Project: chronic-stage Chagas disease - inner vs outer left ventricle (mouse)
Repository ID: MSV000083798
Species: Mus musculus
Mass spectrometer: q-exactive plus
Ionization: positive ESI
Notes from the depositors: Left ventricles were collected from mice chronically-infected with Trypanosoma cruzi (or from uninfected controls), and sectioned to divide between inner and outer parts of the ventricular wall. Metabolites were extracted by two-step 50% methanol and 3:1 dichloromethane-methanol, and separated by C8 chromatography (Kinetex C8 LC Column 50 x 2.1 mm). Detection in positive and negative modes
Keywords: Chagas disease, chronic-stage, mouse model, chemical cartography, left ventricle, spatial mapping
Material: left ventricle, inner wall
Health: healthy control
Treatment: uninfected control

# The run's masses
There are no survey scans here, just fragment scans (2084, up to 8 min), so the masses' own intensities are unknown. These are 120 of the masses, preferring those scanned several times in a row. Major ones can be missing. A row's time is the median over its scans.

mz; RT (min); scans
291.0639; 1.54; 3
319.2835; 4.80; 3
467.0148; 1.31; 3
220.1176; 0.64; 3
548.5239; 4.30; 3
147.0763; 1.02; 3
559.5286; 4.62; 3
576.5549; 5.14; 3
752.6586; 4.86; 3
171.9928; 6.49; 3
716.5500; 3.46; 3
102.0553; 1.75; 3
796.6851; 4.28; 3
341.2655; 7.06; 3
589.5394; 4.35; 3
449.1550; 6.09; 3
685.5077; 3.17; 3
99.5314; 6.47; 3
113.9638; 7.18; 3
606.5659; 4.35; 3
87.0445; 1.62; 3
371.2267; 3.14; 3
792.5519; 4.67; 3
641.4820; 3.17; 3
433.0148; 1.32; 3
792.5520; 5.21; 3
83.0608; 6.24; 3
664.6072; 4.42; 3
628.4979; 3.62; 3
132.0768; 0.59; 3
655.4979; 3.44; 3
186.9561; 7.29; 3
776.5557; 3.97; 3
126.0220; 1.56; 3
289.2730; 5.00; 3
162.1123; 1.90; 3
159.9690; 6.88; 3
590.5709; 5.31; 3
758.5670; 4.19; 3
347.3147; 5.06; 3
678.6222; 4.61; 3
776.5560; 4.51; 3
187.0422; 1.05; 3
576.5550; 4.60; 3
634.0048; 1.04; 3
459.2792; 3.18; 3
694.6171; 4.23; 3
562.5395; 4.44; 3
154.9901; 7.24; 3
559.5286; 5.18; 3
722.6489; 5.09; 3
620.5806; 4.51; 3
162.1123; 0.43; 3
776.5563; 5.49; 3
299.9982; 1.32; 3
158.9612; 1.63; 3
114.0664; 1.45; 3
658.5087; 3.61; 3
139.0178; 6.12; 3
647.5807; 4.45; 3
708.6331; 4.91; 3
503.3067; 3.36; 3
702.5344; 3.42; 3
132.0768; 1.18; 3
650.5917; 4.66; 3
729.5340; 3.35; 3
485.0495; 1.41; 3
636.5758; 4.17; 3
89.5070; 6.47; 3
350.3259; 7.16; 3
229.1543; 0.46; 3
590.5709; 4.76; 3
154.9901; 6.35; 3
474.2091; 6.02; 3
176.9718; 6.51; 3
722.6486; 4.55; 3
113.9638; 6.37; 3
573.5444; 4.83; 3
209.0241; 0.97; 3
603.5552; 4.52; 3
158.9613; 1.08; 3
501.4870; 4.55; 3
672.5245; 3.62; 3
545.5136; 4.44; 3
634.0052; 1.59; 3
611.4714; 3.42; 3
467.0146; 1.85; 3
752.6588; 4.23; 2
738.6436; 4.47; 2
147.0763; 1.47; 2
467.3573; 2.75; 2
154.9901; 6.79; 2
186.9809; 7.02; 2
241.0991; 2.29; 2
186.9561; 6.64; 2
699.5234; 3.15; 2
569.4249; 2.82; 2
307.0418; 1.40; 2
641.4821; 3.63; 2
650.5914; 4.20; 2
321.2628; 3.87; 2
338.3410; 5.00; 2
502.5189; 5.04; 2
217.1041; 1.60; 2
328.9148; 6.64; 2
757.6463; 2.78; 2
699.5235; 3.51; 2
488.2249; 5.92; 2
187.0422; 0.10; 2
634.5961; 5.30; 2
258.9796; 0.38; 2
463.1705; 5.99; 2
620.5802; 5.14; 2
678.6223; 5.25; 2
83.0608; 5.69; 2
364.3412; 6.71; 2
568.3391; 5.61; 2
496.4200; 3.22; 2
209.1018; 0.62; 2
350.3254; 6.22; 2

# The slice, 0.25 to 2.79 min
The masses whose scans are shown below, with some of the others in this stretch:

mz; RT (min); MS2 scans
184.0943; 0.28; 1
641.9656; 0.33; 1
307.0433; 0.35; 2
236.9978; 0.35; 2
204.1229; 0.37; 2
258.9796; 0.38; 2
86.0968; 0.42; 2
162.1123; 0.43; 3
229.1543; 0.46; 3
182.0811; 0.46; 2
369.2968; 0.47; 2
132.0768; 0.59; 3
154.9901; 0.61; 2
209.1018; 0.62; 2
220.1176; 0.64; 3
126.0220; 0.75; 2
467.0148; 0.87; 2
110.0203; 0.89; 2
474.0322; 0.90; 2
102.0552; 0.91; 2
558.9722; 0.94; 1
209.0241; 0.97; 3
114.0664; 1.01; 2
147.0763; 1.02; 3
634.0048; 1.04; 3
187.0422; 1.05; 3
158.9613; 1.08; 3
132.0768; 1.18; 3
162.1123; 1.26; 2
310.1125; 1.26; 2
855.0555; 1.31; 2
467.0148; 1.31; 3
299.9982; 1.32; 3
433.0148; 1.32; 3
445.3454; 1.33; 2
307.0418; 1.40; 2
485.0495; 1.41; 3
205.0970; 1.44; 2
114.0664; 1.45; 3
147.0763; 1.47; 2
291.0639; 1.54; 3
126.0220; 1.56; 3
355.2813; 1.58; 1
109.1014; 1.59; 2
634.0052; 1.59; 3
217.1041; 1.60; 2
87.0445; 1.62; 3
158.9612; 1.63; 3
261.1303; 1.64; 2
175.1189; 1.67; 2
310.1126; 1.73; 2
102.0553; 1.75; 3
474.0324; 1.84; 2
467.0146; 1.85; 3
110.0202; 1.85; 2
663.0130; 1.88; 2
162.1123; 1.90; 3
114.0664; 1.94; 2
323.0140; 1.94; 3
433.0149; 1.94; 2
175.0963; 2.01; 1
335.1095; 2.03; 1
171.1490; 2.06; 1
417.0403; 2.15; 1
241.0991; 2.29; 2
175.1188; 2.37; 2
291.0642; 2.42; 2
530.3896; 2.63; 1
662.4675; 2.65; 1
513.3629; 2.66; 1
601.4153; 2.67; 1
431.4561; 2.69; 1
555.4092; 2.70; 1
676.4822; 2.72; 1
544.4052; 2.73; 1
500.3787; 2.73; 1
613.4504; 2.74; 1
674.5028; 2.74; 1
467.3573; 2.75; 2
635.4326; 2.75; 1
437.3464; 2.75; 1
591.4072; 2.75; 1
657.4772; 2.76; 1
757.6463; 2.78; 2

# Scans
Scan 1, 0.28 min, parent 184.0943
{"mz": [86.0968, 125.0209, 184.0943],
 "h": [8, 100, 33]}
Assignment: Composition C7H15NNaO3+; not identified further. Confidence 0.93.
Ranked candidates for C7H16NO3 [M+Na]+: Carnitine, C[N+](C)(C)CC(O)CC(=O)O 0.24 | other 0.76
Annotated peaks: 184.0943: precursor | 125.0209: C4H6NaO3+ (loss of C3H9N) | 86.0968: C5H12N+ (loss of C2H3NaO3)

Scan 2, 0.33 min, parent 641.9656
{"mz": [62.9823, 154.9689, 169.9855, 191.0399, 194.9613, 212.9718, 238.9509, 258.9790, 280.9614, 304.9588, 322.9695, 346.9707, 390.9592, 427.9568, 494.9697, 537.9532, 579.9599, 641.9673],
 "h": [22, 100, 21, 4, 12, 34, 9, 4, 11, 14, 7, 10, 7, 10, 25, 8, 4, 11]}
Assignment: Likely inorganic or metal-containing ion. Confidence 0.65.

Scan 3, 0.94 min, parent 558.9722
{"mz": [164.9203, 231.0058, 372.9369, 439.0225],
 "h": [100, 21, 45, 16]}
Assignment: Likely inorganic or metal-containing ion. Confidence 0.65.

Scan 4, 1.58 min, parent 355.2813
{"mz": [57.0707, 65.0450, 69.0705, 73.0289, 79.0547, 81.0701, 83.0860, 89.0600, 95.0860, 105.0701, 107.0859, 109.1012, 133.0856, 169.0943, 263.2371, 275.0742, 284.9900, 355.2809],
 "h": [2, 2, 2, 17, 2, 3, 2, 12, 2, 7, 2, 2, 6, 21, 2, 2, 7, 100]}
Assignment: Composition C19H40NaO4+; not identified further. Confidence 0.90. Class: Organooxygen compounds. Another ion of the same compound would help confirm this.
Annotated peaks: 355.2809: precursor | 263.2371: C18H31O+ | 109.1012: C8H13+ | 107.0859: C8H11+ | 105.0701: C8H9+ | 95.0860: C7H11+ | 83.0860: C6H11+ | 81.0701: C6H9+ | 79.0547: C6H7+ | 73.0289: C3H5O2+ | 69.0705: C5H9+ | 57.0707: C4H9+

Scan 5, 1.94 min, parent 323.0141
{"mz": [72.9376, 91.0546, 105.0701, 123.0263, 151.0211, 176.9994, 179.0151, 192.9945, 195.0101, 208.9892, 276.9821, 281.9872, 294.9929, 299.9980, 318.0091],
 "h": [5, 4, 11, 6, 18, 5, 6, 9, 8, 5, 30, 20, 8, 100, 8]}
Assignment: Probably not a sample metabolite as such: iron adduct ion, FeC12H15N2O3S+. Confidence 0.86.

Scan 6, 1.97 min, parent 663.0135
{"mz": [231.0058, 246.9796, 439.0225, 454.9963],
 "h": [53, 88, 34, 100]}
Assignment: Ranked ion formulas (unconfirmed): C28H17NaO16P+, score 0.28; C23H21O19P2+, score 0.14.

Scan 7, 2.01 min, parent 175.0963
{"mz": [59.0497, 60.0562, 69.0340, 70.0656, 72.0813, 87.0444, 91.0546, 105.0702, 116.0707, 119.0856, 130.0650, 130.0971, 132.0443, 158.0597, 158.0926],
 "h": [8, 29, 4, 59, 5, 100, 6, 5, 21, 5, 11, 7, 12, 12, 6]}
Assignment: Low-mass fragments fit 158.0926 C6H12N3O2+, 130.0971 C5H12N3O+, 130.0650 C9H8N+, 116.0707 C5H10NO2+, 87.0444 C4H7O2+, 70.0656 C4H8N+, 59.0497 C3H7O+. Often a marker: 70.0656 (proline immonium); isomers are possible.

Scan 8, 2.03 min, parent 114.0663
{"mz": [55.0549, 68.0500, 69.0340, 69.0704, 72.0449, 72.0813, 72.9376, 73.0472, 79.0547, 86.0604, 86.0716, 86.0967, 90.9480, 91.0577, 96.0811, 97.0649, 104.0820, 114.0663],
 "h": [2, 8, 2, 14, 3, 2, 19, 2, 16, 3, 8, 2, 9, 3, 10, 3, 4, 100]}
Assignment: Composition C4H8N3O+; not identified further.

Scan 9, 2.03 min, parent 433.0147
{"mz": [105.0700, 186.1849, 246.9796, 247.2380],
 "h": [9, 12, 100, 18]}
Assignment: Low-mass fragments fit 105.0700 C8H9+. Ranked ion formulas (unconfirmed): C9H15N4O12P2+, score 0.32.

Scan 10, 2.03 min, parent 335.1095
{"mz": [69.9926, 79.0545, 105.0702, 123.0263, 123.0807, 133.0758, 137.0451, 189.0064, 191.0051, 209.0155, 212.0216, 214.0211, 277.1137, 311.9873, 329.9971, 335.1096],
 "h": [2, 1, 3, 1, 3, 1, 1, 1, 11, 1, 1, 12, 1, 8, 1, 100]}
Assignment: Low-mass fragments fit 123.0807 C8H11O+, 105.0702 C8H9+.

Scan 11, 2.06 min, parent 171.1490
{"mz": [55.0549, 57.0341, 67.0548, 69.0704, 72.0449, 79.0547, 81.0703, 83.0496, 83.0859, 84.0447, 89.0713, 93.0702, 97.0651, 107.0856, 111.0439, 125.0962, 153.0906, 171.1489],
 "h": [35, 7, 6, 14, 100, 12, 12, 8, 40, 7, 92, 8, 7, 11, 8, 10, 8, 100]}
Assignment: Ion C9H19N2O+, likely [M+H]+ of C9H18N2O; structure open. Confidence 0.86.
Ranked candidates for C9H18N2O [M+H]+: 3-Cyclohexyl-1,1-dimethylurea, CN(C)C(=O)NC1CCCCC1 0.46 | other 0.54
Annotated peaks: 171.1489: precursor | 125.0962: C8H13O+ (loss of CH6N2) | 107.0856: C8H11+ | 97.0651: C6H9O+ (loss of C3H10N2) | 93.0702: C7H9+ | 89.0713: C3H9N2O+ (loss of C6H10) | 84.0447: C4H6NO+ (loss of C5H13N) | 83.0859: C6H11+ (loss of C3H8N2O) | 83.0496: C5H7O+ (loss of C4H12N2) | 81.0703: C6H9+ (loss of C3H10N2O) | 79.0547: C6H7+ | 72.0449: C3H6NO+ (loss of C6H13N) | 69.0704: C5H9+ (loss of C4H10N2O) | 67.0548: C5H7+ (loss of C4H12N2O) | 57.0341: C3H5O+ (loss of C6H14N2) | 55.0549: C4H7+ (loss of C5H12N2O)

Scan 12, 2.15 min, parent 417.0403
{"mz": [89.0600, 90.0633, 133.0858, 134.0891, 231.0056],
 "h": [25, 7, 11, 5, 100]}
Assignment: Low-mass fragments fit 89.0600 C4H9O2+. Often a marker: 89.0600 (polyethylene glycol unit); isomers are possible. Ranked ion formulas (unconfirmed): C17H18ClO8S+, score 0.14.

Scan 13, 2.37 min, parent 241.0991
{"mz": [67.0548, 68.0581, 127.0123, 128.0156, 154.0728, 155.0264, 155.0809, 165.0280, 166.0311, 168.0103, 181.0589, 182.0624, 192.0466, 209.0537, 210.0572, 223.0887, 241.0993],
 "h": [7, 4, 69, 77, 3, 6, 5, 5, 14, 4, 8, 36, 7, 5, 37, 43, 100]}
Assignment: Probably not a sample metabolite as such: iron adduct ion, FeC10H21N2O+. Confidence 0.90.

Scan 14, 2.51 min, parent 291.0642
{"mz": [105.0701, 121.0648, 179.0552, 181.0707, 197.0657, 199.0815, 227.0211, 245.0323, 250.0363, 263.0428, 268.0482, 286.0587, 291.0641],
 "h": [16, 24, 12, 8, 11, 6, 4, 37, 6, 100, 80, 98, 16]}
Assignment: Low-mass fragments fit 121.0648 C8H9O+, 105.0701 C8H9+.

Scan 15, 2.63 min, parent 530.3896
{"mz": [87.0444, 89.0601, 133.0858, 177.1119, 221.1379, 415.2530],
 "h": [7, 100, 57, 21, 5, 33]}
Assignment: [M+NH4]+ of C25H52O10; best candidate, uncertain: CCCCCCCOCCOCCOCCOCCOCCOCCOCCOCCOCCO. Confidence 0.62. Class: Organooxygen compounds.
Ranked candidates for C25H52O10 [M+NH4]+: CCCCCCCOCCOCCOCCOCCOCCOCCOCCOCCOCCO 0.62 | other 0.38
Annotated peaks: 415.2530: C18H39O10+ (loss of C7H17N) | 221.1379: C10H21O5+ | 89.0601: C4H9O2+ | 87.0444: C4H7O2+

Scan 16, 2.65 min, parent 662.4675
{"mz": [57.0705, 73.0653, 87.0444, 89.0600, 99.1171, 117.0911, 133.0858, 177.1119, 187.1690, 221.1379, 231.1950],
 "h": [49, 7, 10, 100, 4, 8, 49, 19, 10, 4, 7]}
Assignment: [M+NH4]+ of C31H64O13; best candidate, uncertain: CCCCCCCOCCOCCOCCOCCOCCOCCOCCOCCOCCOCCOCCOCCO. Confidence 0.64. Class: Organooxygen compounds.
Ranked candidates for C31H64O13 [M+NH4]+: CCCCCCCOCCOCCOCCOCCOCCOCCOCCOCCOCCOCCOCCOCCO 0.64 | other 0.36
Annotated peaks: 231.1950: C13H27O3+ | 221.1379: C10H21O5+ | 187.1690: C11H23O2+ | 117.0911: C6H13O2+ | 99.1171: C7H15+ | 89.0600: C4H9O2+ | 87.0444: C4H7O2+ | 73.0653: C4H9O+ | 57.0705: C4H9+

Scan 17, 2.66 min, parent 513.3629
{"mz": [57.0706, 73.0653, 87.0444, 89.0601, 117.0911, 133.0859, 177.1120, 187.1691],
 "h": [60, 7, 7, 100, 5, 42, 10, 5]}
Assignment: Comes out with scan 15, and the two masses fit one molecule, C25H52O10, as [M+NH4]+ there and [M+H]+ here. The ion is then C25H53O10+.
Annotated peaks: 187.1691: C11H23O2+ | 117.0911: C6H13O2+ | 89.0601: C4H9O2+ | 87.0444: C4H7O2+ | 73.0653: C4H9O+ | 57.0706: C4H9+

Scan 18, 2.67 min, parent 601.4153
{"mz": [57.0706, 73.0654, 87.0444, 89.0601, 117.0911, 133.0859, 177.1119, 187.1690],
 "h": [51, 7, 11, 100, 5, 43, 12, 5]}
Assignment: [M+H]+ of C29H60O12; best candidate, uncertain: CCCCCCCOCCOCCOCCOCCOCCOCCOCCOCCOCCOCCOCCO. Confidence 0.54. Class: Organooxygen compounds.
Ranked candidates for C29H60O12 [M+H]+: CCCCCCCOCCOCCOCCOCCOCCOCCOCCOCCOCCOCCOCCO 0.54 | other 0.46
Annotated peaks: 187.1690: C11H23O2+ | 117.0911: C6H13O2+ | 89.0601: C4H9O2+ | 87.0444: C4H7O2+ | 73.0654: C4H9O+ | 57.0706: C4H9+

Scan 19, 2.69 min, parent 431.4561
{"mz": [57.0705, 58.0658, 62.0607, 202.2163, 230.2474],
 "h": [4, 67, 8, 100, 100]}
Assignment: Low-mass fragments fit 62.0607 C2H8NO+, 58.0658 C3H8N+.

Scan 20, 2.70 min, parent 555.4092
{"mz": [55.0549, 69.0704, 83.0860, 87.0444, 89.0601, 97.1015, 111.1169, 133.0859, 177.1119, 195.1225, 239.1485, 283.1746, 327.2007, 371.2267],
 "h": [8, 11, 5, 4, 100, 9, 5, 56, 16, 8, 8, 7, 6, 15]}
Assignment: Ion C28H59O10+, likely [M+H]+ of C28H58O10; structure open. Confidence 0.73.
Ranked candidates for C28H58O10 [M+H]+: OCCCCCCCCCCCCOCCOCCOCCOCCOCCOCCOCCOCCO (in silico) 0.12 | CCCCCCCCCCC(O)COCCOCCOCCOCCOCCOCCOCCOCCO 0.12 | other 0.76
Annotated peaks: 371.2267: C16H35O9+ (loss of C12H24O) | 327.2007: C14H31O8+ | 283.1746: C12H27O7+ | 239.1485: C10H23O6+ | 195.1225: C8H19O5+ | 111.1169: C8H15+ | 97.1015: C7H13+ | 89.0601: C4H9O2+ | 87.0444: C4H7O2+ | 83.0860: C6H11+ | 69.0704: C5H9+ | 55.0549: C4H7+

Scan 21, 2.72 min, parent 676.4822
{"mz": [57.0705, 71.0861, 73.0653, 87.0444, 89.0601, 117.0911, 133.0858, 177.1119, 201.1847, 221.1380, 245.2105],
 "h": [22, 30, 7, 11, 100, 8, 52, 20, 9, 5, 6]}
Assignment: [M+NH4]+ of C32H66O13; best candidate, uncertain: CCCCCCCCOCCOCCOCCOCCOCCOCCOCCOCCOCCOCCOCCOCCO. Confidence 0.64. Class: Organooxygen compounds.
Ranked candidates for C32H66O13 [M+NH4]+: CCCCCCCCOCCOCCOCCOCCOCCOCCOCCOCCOCCOCCOCCOCCO 0.64 | other 0.36
Annotated peaks: 245.2105: C14H29O3+ | 221.1380: C10H21O5+ | 201.1847: C12H25O2+ | 117.0911: C6H13O2+ | 89.0601: C4H9O2+ | 87.0444: C4H7O2+ | 73.0653: C4H9O+ | 71.0861: C5H11+ | 57.0705: C4H9+

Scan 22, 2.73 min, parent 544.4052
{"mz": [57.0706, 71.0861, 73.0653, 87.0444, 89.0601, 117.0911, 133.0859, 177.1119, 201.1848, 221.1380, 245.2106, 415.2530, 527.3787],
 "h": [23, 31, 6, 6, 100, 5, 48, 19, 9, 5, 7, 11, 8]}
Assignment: [M+NH4]+ of C26H54O10; best candidate, uncertain: CCCCCCCCOCCOCCOCCOCCOCCOCCOCCOCCOCCO. Confidence 0.57. Class: Organooxygen compounds.
Ranked candidates for C26H54O10 [M+NH4]+: CCCCCCCCOCCOCCOCCOCCOCCOCCOCCOCCOCCO 0.57 | CCCCC(CC)COCCOCCOCCOCCOCCOCCOCCOCCOCCO 0.07 | other 0.36
Annotated peaks: 527.3787: C26H55O10+ (loss of NH3) | 415.2530: C18H39O10+ (loss of C8H19N) | 245.2106: C14H29O3+ | 221.1380: C10H21O5+ | 201.1848: C12H25O2+ | 117.0911: C6H13O2+ | 89.0601: C4H9O2+ | 87.0444: C4H7O2+ | 73.0653: C4H9O+ | 71.0861: C5H11+ | 57.0706: C4H9+

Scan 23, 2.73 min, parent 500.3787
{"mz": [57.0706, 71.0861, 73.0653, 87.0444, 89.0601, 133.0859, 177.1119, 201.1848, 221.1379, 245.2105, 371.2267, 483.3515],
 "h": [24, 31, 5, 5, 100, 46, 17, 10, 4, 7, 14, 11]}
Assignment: [M+NH4]+ of C24H50O9; best candidate, uncertain: CCCCCCCCOCCOCCOCCOCCOCCOCCOCCOCCO. Confidence 0.65. Class: Organooxygen compounds.
Ranked candidates for C24H50O9 [M+NH4]+: CCCCCCCCOCCOCCOCCOCCOCCOCCOCCOCCO 0.65 | other 0.35
Annotated peaks: 483.3515: C24H51O9+ (loss of NH3) | 371.2267: C16H35O9+ (loss of C8H19N) | 245.2105: C14H29O3+ | 221.1379: C10H21O5+ | 201.1848: C12H25O2+ | 89.0601: C4H9O2+ | 87.0444: C4H7O2+ | 73.0653: C4H9O+ | 71.0861: C5H11+ | 57.0706: C4H9+

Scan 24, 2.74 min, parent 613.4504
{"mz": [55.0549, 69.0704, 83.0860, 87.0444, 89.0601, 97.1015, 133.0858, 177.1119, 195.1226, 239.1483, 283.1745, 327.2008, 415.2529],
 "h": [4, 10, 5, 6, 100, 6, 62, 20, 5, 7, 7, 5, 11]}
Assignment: Ion C31H65O11+, likely [M+H]+ of C31H64O11; structure open. Confidence 0.85.
Annotated peaks: 415.2529: C18H39O10+ (loss of C13H26O) | 327.2008: C14H31O8+ | 283.1745: C12H27O7+ | 239.1483: C10H23O6+ | 195.1226: C8H19O5+ | 97.1015: C7H13+ | 89.0601: C4H9O2+ | 87.0444: C4H7O2+ | 83.0860: C6H11+ | 69.0704: C5H9+ | 55.0549: C4H7+

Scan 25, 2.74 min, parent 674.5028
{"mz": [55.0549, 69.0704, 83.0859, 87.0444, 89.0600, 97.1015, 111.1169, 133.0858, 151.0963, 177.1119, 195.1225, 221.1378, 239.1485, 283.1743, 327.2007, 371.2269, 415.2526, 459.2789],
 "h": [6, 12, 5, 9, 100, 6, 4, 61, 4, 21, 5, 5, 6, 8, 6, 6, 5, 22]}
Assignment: Tentative composition C33H72NO12+. Confidence 0.62.
Ranked candidates for C33H68O12 [M+NH4]+: CCCCCCCCCCCOCCOCCOCCOCCOCCOCCOCCOCCOCCOCCOCCO 0.24 | other 0.76
Annotated peaks: 459.2789: C20H43O11+ | 415.2526: C18H39O10+ | 371.2269: C16H35O9+ | 327.2007: C14H31O8+ | 283.1743: C12H27O7+ | 239.1485: C10H23O6+ | 221.1378: C10H21O5+ | 195.1225: C8H19O5+ | 151.0963: C6H15O4+ | 111.1169: C8H15+ | 97.1015: C7H13+ | 89.0600: C4H9O2+ | 87.0444: C4H7O2+ | 83.0859: C6H11+ | 69.0704: C5H9+ | 55.0549: C4H7+

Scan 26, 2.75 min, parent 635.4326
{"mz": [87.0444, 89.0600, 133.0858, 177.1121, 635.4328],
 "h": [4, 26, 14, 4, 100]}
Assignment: Appears at about the same time as scan 24, and together they fit one molecule, C31H64O11, as [M+H]+ there and [M+Na]+ here. The ion is then C31H64NaO11+.
Annotated peaks: 635.4328: precursor | 89.0600: C4H9O2+ | 87.0444: C4H7O2+

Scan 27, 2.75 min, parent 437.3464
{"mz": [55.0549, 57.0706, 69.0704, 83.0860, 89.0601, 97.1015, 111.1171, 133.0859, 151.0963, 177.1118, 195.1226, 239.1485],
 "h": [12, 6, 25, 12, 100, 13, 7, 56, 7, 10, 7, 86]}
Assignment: Ion C23H49O7+, likely [M+H]+ of C23H48O7; structure open. Confidence 0.98.
Ranked candidates for C23H48O7 [M+H]+: OCCCCCCCCCCCCCOCCOCCOCCOCCOCCO (in silico) 0.07 | CCCCCCCCCCCC(O)COCCOCCOCCOCCOCCO (in silico) 0.05 | CCCCCCCCCCCOCCOCCOCCOCCOCCOCCO 0.04 | other 0.84
Annotated peaks: 239.1485: C10H23O6+ (loss of C13H26O) | 195.1226: C8H19O5+ | 151.0963: C6H15O4+ | 111.1171: C8H15+ | 97.1015: C7H13+ | 89.0601: C4H9O2+ | 83.0860: C6H11+ | 69.0704: C5H9+ | 57.0706: C4H9+ | 55.0549: C4H7+

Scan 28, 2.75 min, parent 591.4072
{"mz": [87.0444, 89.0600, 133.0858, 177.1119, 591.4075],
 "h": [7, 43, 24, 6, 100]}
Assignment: Ion C29H60NaO10+, likely [M+Na]+ of C29H60O10; structure open. Another ion of the same compound would help confirm this. Confidence 0.73.
Annotated peaks: 591.4075: precursor | 89.0600: C4H9O2+ | 87.0444: C4H7O2+

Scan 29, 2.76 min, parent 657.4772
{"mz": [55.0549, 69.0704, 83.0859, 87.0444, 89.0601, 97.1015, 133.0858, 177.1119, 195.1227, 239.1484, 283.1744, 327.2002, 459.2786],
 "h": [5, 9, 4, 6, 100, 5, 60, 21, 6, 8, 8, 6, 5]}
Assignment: Tentative composition C33H69O12+. Confidence 0.53.
Annotated peaks: 459.2786: C20H43O11+ (loss of C13H26O) | 283.1744: C12H27O7+ | 239.1484: C10H23O6+ | 195.1227: C8H19O5+ | 97.1015: C7H13+ | 89.0601: C4H9O2+ | 87.0444: C4H7O2+ | 83.0859: C6H11+ | 69.0704: C5H9+ | 55.0549: C4H7+

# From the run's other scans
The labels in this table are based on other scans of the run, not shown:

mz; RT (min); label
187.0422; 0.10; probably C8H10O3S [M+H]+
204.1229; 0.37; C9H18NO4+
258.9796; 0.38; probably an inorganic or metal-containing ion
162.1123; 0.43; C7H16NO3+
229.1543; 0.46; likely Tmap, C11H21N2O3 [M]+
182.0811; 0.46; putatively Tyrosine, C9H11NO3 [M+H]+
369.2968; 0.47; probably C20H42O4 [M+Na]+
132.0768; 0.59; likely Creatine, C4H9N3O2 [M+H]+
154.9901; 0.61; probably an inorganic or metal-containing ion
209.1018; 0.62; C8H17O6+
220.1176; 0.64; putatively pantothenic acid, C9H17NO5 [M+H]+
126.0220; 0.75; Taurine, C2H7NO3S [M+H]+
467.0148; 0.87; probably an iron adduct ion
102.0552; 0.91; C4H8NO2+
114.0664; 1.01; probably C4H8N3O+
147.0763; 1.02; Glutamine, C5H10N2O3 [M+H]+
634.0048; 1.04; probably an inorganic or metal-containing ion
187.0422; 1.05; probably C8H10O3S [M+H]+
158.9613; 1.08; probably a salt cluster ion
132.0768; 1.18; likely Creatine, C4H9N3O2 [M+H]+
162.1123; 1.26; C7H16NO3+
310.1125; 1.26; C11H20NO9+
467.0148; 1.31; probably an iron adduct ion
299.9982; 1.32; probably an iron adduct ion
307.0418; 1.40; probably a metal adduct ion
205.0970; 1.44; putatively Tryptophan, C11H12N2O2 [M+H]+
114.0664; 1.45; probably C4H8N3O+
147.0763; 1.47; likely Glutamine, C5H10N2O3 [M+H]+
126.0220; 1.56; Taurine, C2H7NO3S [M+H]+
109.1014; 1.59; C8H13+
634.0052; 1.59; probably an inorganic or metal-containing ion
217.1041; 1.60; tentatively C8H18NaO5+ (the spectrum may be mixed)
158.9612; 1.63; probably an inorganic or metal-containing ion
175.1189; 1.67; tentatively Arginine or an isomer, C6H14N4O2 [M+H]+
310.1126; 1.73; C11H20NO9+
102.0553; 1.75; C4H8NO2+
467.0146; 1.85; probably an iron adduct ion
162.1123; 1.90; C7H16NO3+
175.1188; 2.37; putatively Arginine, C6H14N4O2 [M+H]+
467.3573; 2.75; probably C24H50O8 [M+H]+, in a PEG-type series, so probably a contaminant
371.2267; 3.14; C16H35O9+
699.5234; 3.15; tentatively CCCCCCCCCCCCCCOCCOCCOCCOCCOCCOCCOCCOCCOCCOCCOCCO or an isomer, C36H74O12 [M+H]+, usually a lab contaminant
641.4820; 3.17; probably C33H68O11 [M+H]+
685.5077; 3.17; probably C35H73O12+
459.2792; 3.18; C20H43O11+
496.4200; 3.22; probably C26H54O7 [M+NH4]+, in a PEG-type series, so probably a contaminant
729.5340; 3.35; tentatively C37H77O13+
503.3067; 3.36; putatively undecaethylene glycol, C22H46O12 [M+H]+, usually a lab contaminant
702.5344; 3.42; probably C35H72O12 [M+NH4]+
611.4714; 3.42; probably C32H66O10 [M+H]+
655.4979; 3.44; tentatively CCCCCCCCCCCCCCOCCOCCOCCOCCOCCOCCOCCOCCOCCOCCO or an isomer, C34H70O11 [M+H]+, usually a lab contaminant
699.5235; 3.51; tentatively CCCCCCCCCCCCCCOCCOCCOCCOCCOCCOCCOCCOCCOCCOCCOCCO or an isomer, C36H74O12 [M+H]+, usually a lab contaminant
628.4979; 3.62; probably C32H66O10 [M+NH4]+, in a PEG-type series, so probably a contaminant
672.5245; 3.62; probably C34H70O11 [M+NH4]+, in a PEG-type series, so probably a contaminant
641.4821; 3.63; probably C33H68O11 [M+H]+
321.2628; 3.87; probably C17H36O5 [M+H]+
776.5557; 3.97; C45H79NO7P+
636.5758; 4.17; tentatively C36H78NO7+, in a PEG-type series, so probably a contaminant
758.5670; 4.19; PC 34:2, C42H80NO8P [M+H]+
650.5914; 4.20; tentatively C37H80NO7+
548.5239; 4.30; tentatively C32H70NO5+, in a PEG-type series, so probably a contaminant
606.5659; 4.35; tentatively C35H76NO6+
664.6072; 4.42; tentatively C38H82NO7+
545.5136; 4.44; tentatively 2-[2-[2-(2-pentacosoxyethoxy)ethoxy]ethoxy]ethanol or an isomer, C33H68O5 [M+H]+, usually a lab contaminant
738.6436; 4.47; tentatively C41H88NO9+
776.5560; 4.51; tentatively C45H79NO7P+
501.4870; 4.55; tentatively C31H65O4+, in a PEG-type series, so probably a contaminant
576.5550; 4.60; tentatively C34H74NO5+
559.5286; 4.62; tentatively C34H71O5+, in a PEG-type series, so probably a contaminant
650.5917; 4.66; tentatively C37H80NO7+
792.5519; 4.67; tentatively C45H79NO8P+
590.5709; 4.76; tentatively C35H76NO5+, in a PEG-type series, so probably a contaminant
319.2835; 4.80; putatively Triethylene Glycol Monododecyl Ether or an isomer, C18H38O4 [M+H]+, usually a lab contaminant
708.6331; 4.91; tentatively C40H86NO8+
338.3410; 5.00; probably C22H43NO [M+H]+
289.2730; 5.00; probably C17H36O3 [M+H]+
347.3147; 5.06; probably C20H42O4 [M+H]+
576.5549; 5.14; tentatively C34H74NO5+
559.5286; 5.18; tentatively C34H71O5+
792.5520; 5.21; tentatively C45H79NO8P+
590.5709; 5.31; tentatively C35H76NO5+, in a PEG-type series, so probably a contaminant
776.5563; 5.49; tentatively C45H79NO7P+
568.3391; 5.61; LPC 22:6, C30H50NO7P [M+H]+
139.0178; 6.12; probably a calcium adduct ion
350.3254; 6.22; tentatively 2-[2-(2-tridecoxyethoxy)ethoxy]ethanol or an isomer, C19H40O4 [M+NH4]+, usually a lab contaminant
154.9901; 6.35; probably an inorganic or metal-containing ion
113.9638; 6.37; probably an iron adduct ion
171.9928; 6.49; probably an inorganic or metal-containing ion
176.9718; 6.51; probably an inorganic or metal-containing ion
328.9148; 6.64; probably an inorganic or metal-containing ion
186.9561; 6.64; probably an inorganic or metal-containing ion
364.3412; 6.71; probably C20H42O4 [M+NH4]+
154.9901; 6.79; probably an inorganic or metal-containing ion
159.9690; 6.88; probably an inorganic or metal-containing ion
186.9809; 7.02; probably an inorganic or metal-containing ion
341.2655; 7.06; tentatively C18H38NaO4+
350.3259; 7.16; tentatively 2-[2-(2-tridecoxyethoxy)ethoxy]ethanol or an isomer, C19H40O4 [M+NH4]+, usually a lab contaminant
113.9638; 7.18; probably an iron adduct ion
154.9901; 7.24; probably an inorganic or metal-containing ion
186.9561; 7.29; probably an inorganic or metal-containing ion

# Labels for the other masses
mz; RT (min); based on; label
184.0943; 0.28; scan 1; C7H15NNaO3+
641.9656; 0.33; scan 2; probably an inorganic or metal-containing ion
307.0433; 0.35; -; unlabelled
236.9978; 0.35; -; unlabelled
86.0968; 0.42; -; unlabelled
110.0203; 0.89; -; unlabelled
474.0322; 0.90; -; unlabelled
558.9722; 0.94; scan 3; probably an inorganic or metal-containing ion
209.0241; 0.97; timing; probably [M+Na]+ of the molecule that gives 187.0422 (C8H10O3S)
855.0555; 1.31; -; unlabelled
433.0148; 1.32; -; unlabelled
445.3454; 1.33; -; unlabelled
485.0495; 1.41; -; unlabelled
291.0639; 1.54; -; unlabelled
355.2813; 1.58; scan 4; probably C19H40NaO4+
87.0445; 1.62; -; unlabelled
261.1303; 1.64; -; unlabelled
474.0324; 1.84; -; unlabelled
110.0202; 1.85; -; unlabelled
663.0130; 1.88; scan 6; unlabelled
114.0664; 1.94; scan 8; probably C4H8N3O+
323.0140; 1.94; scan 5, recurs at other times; probably an iron adduct ion (perhaps background, or a peak's tail)
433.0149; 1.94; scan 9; unlabelled
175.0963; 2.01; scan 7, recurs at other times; unlabelled (perhaps background, or a peak's tail)
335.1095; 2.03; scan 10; unlabelled
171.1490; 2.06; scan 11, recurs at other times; probably C9H18N2O [M+H]+ (perhaps background, or a peak's tail)
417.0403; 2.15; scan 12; unlabelled
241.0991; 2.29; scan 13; probably an iron adduct ion
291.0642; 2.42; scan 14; unlabelled
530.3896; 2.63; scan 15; tentatively CCCCCCCOCCOCCOCCOCCOCCOCCOCCOCCOCCO, C25H52O10 [M+NH4]+, usually a lab contaminant
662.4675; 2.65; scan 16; tentatively CCCCCCCOCCOCCOCCOCCOCCOCCOCCOCCOCCOCCOCCOCCO, C31H64O13 [M+NH4]+, usually a lab contaminant
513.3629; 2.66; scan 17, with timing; probably [M+H]+ of the molecule that gives 530.3896 (tentatively CCCCCCCOCCOCCOCCOCCOCCOCCOCCOCCOCCO), usually a lab contaminant
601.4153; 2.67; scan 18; tentatively CCCCCCCOCCOCCOCCOCCOCCOCCOCCOCCOCCOCCOCCO, C29H60O12 [M+H]+, usually a lab contaminant
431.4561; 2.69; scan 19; unlabelled
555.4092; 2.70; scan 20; probably C28H58O10 [M+H]+, in a PEG-type series, so probably a contaminant
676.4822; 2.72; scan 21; tentatively CCCCCCCCOCCOCCOCCOCCOCCOCCOCCOCCOCCOCCOCCOCCO, C32H66O13 [M+NH4]+, usually a lab contaminant
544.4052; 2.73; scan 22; tentatively CCCCCCCCOCCOCCOCCOCCOCCOCCOCCOCCOCCO, C26H54O10 [M+NH4]+, usually a lab contaminant
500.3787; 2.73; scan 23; tentatively CCCCCCCCOCCOCCOCCOCCOCCOCCOCCOCCO, C24H50O9 [M+NH4]+, usually a lab contaminant
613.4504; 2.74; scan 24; probably C31H64O11 [M+H]+, in a PEG-type series, so probably a contaminant
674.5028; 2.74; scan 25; tentatively C33H72NO12+
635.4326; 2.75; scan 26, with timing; probably [M+Na]+ of the molecule that gives 613.4504 (C31H64O11), in a PEG-type series, so probably a contaminant
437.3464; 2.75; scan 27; probably C23H48O7 [M+H]+, in a PEG-type series, so probably a contaminant
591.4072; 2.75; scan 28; probably C29H60O10 [M+Na]+
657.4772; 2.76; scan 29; tentatively C33H69O12+, in a PEG-type series, so probably a contaminant
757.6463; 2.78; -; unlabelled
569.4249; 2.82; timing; probably [M+H]+ of the molecule that gives 591.4072 (C29H60O10)
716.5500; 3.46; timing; probably [M+NH4]+ of the molecule that gives 699.5235 (C36H74O12), usually a lab contaminant
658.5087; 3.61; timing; probably [M+NH4]+ of the molecule that gives 641.4821 (C33H68O11)
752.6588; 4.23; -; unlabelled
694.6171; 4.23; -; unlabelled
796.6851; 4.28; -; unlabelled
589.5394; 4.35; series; probably a PEG-type polymer or detergent, one of a series with steps of C2H4O
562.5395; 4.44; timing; probably [M+NH4]+ of the molecule that gives 545.5136 (C33H68O5), usually a lab contaminant
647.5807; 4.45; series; probably a PEG-type polymer or detergent, one of a series with steps of C2H4O
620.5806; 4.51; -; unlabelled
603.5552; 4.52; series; probably a PEG-type polymer or detergent, one of a series with steps of C2H4O
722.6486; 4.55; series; probably a PEG-type polymer or detergent, one of a series with steps of C2H4O
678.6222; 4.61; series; probably a PEG-type polymer or detergent, one of a series with steps of C2H4O
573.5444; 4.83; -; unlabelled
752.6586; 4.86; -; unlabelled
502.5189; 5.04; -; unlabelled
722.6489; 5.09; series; probably a PEG-type polymer or detergent, one of a series with steps of C2H4O
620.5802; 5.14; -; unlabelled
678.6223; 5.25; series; probably a PEG-type polymer or detergent, one of a series with steps of C2H4O
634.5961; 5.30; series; probably a PEG-type polymer or detergent, one of a series with steps of C2H4O
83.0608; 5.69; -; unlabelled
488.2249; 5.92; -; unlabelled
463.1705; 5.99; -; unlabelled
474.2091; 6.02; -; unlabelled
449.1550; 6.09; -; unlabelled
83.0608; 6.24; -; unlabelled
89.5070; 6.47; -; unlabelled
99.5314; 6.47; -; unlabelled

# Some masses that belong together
- At 1.05 min, 2 masses probably come from one molecule, C8H10O3S: 187.0422 [M+H]+ and 209.0241 [M+Na]+.
- At 2.63 min, 2 masses probably come from one molecule, tentatively CCCCCCCOCCOCCOCCOCCOCCOCCOCCOCCOCCO (C25H52O10), usually a lab contaminant: 530.3896 [M+NH4]+ and 513.3629 [M+H]+.
- At 2.74 min, 2 masses probably come from one molecule, C31H64O11, in a PEG-type series, so probably a contaminant: 613.4504 [M+H]+ and 635.4326 [M+Na]+.
- At 2.75 min, 2 masses probably come from one molecule, C29H60O10: 591.4072 [M+Na]+ and 569.4249 [M+H]+.
- At 3.51 min, 2 masses probably come from one molecule, tentatively CCCCCCCCCCCCCCOCCOCCOCCOCCOCCOCCOCCOCCOCCOCCOCCO or an isomer (C36H74O12), usually a lab contaminant: 699.5235 [M+H]+ and 716.5500 [M+NH4]+.
- At 3.63 min, 2 masses probably come from one molecule, C33H68O11: 641.4821 [M+H]+ and 658.5087 [M+NH4]+.
- At 4.44 min, 2 masses probably come from one molecule, tentatively 2-[2-[2-(2-pentacosoxyethoxy)ethoxy]ethoxy]ethanol or an isomer (C33H68O5), usually a lab contaminant: 545.5136 [M+H]+ and 562.5395 [M+NH4]+.